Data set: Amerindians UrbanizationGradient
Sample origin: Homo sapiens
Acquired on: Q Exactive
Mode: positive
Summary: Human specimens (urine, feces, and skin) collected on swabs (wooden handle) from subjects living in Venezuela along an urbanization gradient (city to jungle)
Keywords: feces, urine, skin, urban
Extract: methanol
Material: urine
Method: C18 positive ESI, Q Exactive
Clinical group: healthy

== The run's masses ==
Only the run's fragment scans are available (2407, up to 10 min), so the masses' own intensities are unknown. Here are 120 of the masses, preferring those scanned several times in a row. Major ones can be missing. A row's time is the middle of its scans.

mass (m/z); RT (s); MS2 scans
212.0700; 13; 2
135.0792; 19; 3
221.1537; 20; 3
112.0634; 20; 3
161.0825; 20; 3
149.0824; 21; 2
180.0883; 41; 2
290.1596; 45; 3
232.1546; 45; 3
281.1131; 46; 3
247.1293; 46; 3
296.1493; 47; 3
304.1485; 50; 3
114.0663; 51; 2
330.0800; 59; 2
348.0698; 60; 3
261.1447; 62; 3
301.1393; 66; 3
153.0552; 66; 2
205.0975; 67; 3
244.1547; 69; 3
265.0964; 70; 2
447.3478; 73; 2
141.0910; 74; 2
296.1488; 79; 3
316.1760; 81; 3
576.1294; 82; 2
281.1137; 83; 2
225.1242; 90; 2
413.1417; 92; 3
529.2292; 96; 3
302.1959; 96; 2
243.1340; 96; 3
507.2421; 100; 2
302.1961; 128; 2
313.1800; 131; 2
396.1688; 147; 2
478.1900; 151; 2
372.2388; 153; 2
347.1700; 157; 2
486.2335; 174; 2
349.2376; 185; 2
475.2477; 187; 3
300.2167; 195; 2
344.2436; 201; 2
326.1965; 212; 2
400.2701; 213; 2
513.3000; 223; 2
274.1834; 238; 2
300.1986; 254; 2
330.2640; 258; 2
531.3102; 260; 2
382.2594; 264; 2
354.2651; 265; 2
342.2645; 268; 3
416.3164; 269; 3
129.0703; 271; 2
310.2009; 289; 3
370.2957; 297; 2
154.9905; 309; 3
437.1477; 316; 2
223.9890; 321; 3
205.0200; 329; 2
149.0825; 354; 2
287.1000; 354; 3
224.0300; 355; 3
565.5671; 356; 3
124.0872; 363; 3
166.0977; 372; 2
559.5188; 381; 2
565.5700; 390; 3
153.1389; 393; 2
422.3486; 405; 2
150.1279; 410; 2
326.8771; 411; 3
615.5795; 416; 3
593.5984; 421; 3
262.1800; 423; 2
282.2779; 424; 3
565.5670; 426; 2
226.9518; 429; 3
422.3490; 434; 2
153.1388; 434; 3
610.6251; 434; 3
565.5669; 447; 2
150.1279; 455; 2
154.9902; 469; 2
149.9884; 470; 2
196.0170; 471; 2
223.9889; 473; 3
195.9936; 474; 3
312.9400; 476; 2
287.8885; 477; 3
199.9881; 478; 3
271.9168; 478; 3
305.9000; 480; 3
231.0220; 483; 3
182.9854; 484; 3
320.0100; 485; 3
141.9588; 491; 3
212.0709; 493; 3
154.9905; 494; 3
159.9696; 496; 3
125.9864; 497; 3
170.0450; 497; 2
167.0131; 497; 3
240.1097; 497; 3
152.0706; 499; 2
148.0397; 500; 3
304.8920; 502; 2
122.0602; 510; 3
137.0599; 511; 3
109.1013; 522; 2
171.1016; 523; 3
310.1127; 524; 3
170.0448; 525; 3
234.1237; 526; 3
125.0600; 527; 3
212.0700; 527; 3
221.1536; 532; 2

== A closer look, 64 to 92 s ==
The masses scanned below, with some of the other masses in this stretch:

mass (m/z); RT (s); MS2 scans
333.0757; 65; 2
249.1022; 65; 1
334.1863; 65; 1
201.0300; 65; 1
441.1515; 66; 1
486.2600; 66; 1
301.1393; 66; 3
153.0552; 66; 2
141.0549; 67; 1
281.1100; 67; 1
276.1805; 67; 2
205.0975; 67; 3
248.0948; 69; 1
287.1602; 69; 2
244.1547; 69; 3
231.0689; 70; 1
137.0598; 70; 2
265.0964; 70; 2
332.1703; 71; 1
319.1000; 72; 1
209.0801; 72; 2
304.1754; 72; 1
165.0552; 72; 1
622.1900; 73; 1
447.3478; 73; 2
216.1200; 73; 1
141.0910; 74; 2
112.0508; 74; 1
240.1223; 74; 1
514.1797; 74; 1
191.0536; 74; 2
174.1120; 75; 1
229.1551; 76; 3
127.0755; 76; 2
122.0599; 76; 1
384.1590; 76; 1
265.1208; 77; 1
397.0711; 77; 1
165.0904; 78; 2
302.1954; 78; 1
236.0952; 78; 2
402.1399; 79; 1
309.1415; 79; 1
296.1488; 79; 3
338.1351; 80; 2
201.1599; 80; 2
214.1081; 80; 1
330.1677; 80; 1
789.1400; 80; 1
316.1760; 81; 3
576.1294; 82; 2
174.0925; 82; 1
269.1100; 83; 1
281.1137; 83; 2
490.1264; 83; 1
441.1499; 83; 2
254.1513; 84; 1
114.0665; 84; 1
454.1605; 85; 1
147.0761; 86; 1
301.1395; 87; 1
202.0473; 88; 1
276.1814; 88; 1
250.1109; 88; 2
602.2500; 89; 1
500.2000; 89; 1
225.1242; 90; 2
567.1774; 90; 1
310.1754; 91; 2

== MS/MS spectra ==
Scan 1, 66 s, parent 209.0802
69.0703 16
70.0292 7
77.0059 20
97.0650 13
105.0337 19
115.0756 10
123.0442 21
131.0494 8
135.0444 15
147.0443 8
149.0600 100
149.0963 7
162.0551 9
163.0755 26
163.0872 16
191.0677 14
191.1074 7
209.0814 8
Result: Composition C11H13O4+; not identified further. (p = 0.98)

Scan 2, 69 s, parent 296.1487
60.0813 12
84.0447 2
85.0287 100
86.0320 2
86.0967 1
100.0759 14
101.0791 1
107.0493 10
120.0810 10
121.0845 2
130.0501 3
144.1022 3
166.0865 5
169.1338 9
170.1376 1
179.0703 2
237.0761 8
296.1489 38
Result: Ion C15H22NO5+, likely [M+H]+ of C15H21NO5; structure open. (p = 0.86).
Structure candidates for C15H21NO5 [M+H]+, most likely first:
0.26 4-hydroxyphenylacetoylcarnitine, C[N+](C)(C)CC(CC(=O)[O-])OC(=O)Cc1ccc(O)cc1
0.74 other

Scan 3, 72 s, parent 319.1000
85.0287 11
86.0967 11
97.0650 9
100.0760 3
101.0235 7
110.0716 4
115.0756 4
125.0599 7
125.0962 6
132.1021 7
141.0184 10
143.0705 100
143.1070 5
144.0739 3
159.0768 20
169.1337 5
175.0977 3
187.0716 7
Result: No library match. Formula candidates: C9H15N6O7+, score 0.14. Low-mass fragments fit 159.0768 C6H11N2O3+, 143.0705 C7H11O3+, 97.0650 C6H9O+, 86.0967 C5H12N+, 85.0287 C4H5O2+.

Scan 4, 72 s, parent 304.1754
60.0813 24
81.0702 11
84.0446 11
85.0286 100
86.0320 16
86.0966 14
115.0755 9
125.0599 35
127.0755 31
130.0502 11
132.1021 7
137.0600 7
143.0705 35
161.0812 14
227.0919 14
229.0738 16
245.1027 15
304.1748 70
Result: acylcarnitine; CAR 7:1;O2; C14H25NO6; [M+H]+.

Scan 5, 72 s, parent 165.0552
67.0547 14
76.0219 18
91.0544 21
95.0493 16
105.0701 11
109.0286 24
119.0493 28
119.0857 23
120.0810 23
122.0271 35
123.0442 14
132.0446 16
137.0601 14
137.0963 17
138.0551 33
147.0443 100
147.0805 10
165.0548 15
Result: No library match. Formula: undetermined. Losses from the precursor: H2O to 147.0443, CO to 137.0601, CH2O2 to 119.0493, C2H2O3 to 91.0544. Low-mass fragments fit 109.0286 C6H5O2+, 105.0701 C8H9+, 95.0493 C6H7O+, 91.0544 C7H7+, 67.0547 C5H7+. Commonly read as 91.0544 (benzyl or tropylium), though other structures fit.

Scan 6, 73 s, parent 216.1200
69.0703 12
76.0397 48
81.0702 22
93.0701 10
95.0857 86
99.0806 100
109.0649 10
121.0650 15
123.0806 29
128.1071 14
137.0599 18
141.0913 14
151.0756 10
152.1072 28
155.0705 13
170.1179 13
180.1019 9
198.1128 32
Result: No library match. Formula: undetermined. Low-mass fragments fit 141.0913 C8H13O2+, 76.0397 C2H6NO2+.

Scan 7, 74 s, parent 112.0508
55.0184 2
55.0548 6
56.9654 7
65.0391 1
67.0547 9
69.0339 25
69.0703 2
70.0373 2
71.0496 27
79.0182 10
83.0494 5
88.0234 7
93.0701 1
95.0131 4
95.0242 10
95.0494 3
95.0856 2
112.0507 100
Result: Ion C4H6N3O+, likely [M+H]+ of C4H5N3O; structure open.

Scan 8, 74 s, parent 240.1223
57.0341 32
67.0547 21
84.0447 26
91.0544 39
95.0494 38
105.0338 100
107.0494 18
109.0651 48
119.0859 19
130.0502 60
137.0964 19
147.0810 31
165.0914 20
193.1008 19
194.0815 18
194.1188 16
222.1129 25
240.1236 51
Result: Ion C12H18NO4+, likely [M+H]+ of C12H17NO4; structure open. (p = 0.83)

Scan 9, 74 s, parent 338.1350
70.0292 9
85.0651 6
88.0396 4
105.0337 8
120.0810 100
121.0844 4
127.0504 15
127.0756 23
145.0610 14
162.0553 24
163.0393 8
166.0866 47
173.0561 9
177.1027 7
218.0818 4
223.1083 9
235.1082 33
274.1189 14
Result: [M+H]+ of C15H19N3O6; a weak lead is Asp-Gly-Phe, NC(CC(=O)O)C(=O)NCC(=O)NC(Cc1ccccc1)C(=O)O or something close to it. (p = 0.52).
Structure candidates for C15H19N3O6 [M+H]+, most likely first:
0.14 Asp-Gly-Phe, NC(CC(=O)O)C(=O)NCC(=O)NC(Cc1ccccc1)C(=O)O
0.03 Gly-Asp-Phe, NCC(=O)NC(CC(=O)O)C(=O)NC(Cc1ccccc1)C(=O)O
0.83 other

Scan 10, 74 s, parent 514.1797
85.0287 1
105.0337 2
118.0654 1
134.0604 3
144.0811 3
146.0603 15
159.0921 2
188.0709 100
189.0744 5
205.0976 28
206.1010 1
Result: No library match. Formula candidates: C29H28N3O4S+, score 0.08.

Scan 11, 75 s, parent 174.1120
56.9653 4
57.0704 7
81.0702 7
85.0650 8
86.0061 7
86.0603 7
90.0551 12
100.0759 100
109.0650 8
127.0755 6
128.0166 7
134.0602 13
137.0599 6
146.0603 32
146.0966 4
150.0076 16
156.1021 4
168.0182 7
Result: Ion C8H16NO3+, likely [M+H]+ of C8H15NO3; structure open. (p = 0.79)

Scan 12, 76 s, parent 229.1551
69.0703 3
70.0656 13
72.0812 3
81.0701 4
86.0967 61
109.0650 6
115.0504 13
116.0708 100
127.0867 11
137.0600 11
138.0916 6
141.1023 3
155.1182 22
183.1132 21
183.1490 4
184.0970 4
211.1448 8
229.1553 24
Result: Ion C11H21N2O3+, likely [M+H]+ of C11H20N2O3; structure open. (p = 0.92).
Structure candidates for C11H20N2O3 [M+H]+, most likely first:
0.09 Leucylproline, CC(C)CC(N)C(=O)N1CCCC1C(=O)O
0.08 H-Ile-Pro-OH, CCC(C)C(N)C(=O)N1CCCC1C(=O)O
0.83 other

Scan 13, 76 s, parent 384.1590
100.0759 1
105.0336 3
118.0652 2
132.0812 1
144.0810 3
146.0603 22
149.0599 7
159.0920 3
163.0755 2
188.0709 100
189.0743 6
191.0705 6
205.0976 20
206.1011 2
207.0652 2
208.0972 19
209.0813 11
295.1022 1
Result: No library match. Formula candidates: C17H26N3O5S+, score 0.33.

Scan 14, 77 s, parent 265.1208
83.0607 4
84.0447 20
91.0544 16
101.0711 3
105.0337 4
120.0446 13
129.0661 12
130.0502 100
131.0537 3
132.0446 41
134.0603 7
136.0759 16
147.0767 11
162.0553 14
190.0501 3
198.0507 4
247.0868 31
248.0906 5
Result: Ion C13H17N2O4+, likely [M+H]+ of C13H16N2O4; structure open. (p = 0.79).
Structure candidates for C13H16N2O4 [M+H]+, most likely first:
0.10 Phenylacetylglutamine, NC(=O)CCC(NC(=O)Cc1ccccc1)C(=O)O
0.90 other

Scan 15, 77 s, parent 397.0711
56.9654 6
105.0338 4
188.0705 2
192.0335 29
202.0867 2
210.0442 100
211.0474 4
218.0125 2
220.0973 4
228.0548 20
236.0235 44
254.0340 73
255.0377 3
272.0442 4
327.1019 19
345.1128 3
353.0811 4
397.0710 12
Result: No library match. Formula candidates: C16H17N2O8S+, score 0.27.

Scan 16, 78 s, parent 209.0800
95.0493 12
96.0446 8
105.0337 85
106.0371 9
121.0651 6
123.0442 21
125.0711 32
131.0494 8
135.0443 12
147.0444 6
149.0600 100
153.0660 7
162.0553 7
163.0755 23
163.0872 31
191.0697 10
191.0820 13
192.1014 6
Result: Ion formula probably C11H13O4+. (p = 0.66)

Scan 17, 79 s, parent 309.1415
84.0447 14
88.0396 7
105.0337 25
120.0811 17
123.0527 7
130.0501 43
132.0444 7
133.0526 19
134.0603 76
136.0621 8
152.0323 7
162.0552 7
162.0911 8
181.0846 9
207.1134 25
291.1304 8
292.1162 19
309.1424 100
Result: Ion C13H22N2NaO5+, likely [M+Na]+ of C13H22N2O5; structure open. (p = 0.95)

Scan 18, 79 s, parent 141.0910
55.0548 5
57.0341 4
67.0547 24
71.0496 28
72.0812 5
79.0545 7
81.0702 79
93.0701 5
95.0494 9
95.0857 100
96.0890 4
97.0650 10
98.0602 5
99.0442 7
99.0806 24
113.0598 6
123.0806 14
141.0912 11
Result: Composition C8H13O2+; not identified further. (p = 1.00).
Structure candidates for C8H14O3 [M+H-H2O]+, most likely first:
0.10 4-keto-n-caprylic acid, CCCCC(=O)CCC(=O)O
0.90 other

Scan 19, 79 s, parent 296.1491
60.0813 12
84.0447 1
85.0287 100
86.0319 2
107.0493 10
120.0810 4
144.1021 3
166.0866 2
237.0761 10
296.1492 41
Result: Composition C15H22NO5+; not identified further. (p = 1.00).
Structure candidates for C15H21NO5 [M+H]+, most likely first:
0.28 4-hydroxyphenylacetoylcarnitine, C[N+](C)(C)CC(CC(=O)[O-])OC(=O)Cc1ccc(O)cc1
0.03 C[N+](C)(C)CC(CC(=O)[O-])OC(=O)Cc1cccc(O)c1 (in silico)
0.69 other

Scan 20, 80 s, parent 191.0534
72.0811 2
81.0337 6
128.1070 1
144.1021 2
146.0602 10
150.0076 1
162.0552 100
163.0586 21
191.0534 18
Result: Ion C10H8NO3+, likely [M+H]+ of C10H7NO3; structure open. What was isolated is the M+1 isotope of that ion. (p = 0.91)

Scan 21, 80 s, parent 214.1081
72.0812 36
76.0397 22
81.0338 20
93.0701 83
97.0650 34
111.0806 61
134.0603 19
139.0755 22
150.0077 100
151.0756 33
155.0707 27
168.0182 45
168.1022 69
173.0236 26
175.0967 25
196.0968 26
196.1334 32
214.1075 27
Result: Ion C10H16NO4+, likely [M+H]+ of C10H15NO4; structure open. (p = 0.77) Likely class: Carboxylic acids and derivatives.

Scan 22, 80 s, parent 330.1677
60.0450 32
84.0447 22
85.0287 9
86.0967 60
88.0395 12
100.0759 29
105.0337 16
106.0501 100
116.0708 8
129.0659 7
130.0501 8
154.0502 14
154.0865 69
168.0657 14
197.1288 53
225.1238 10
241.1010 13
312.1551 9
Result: Ion formula probably C14H24N3O6+. A better scan would help confirm this. (p = 0.84)

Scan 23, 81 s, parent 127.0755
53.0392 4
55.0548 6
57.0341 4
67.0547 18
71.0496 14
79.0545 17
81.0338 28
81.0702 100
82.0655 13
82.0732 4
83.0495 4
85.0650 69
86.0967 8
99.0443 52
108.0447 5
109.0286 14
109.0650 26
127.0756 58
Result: Composition C7H11O2+; not identified further. (p = 1.00)

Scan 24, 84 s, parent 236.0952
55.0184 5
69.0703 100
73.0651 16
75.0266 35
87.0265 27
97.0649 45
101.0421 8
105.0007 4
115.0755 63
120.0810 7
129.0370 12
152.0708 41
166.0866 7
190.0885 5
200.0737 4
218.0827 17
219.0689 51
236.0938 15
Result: Ion C9H18NO4S+, likely [M+H]+ of C9H17NO4S; structure open. (p = 0.92). Likely class: Carboxylic acids and derivatives.
Structure candidates for C9H17NO4S [M+H]+, most likely first:
0.38 6-(2-amino-2-carboxyethyl)sulfanylhexanoic acid, NC(CSCCCCCC(=O)O)C(=O)O
0.62 other

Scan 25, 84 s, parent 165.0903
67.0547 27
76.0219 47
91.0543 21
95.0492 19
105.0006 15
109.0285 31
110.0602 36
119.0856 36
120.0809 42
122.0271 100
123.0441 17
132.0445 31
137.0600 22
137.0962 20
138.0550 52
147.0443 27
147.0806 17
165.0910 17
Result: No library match. Formula: undetermined. Losses from the precursor: CO to 137.0962, C2H4 to 137.0600, CH2O2 to 119.0856, C4H8 to 109.0285. Low-mass fragments fit 120.0809 C8H10N+, 119.0856 C9H11+, 91.0543 C7H7+, 67.0547 C5H7+. Commonly read as 120.0809 (phenylalanine immonium), 91.0543 (benzyl or tropylium), though other structures fit.

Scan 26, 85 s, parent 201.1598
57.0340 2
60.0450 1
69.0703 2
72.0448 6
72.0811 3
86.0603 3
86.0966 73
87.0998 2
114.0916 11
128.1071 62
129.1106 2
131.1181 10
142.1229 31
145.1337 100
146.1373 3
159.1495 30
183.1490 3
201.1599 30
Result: Level 2: C10H20N2O2 | [M+H]+ | CCC(=O)NCCCCCNC(C)=O

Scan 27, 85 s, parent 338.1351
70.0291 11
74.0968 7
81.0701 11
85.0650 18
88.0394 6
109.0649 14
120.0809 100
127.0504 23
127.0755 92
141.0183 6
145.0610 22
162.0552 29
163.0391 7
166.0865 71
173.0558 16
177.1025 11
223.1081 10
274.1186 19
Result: Composition C15H20N3O6+; not identified further. (p = 1.00)

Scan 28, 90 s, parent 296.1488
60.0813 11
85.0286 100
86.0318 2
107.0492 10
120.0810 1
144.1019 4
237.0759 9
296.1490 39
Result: Composition C15H22NO5+; not identified further. (p = 1.00). Likely class: Fatty Acyls.
Structure candidates for C15H21NO5 [M+H]+, most likely first:
0.28 4-hydroxyphenylacetoylcarnitine, C[N+](C)(C)CC(CC(=O)[O-])OC(=O)Cc1ccc(O)cc1
0.03 C[N+](C)(C)CC(CC(=O)[O-])OC(=O)Cc1cccc(O)c1 (in silico)
0.69 other

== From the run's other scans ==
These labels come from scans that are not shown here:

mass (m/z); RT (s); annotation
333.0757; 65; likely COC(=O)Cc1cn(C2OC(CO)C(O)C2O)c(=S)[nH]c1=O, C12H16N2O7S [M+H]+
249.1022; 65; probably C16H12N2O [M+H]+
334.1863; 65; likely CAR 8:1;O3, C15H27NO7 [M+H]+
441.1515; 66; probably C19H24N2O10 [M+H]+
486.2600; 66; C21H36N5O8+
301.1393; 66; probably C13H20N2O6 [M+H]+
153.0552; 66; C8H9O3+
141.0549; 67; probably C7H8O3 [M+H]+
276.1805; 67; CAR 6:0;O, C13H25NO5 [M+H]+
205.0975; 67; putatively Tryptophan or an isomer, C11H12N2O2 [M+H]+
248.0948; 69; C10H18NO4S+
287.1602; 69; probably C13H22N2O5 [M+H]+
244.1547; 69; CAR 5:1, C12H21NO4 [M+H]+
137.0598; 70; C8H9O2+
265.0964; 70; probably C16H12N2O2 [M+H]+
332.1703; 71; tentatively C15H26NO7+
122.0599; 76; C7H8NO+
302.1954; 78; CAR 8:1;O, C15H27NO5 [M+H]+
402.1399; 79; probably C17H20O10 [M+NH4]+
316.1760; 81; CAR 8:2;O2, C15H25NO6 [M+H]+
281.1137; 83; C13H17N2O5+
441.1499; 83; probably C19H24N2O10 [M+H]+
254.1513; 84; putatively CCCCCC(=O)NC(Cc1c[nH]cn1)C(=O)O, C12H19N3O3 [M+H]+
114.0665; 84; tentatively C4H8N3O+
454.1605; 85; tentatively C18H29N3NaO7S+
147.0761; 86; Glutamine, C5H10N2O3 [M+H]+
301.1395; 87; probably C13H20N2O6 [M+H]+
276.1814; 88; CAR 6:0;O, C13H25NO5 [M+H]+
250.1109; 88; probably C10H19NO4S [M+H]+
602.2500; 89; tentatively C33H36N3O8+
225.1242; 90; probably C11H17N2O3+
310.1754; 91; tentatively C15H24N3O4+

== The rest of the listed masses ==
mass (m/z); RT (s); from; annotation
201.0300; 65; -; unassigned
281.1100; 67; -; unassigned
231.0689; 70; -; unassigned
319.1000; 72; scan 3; unassigned
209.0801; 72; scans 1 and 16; C11H13O4+
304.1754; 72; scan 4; CAR 7:1;O2, C14H25NO6 [M+H]+
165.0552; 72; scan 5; unassigned
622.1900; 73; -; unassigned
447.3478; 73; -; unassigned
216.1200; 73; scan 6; unassigned
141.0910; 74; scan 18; C8H13O2+
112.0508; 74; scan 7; probably C4H5N3O [M+H]+
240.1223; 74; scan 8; probably C12H17NO4 [M+H]+
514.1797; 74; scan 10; unassigned
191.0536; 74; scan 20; perhaps an isotope peak of C10H8NO3+
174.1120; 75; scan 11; probably C8H15NO3 [M+H]+
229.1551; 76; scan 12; probably C11H20N2O3 [M+H]+
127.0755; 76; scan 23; C7H11O2+
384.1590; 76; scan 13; unassigned
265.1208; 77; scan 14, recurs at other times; probably C13H16N2O4 [M+H]+ (perhaps background, or a peak's tail)
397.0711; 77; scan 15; unassigned
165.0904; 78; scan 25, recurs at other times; unassigned (perhaps background, or a peak's tail)
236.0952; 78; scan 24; probably C9H17NO4S [M+H]+
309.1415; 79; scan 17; probably C13H22N2O5 [M+Na]+
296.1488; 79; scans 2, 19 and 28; probably C15H21NO5 [M+H]+
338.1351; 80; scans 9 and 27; tentatively Asp-Gly-Phe or an isomer, C15H19N3O6 [M+H]+
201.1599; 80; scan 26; putatively CCC(=O)NCCCCCNC(C)=O, C10H20N2O2 [M+H]+
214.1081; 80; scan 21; probably C10H15NO4 [M+H]+
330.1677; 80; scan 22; tentatively C14H24N3O6+
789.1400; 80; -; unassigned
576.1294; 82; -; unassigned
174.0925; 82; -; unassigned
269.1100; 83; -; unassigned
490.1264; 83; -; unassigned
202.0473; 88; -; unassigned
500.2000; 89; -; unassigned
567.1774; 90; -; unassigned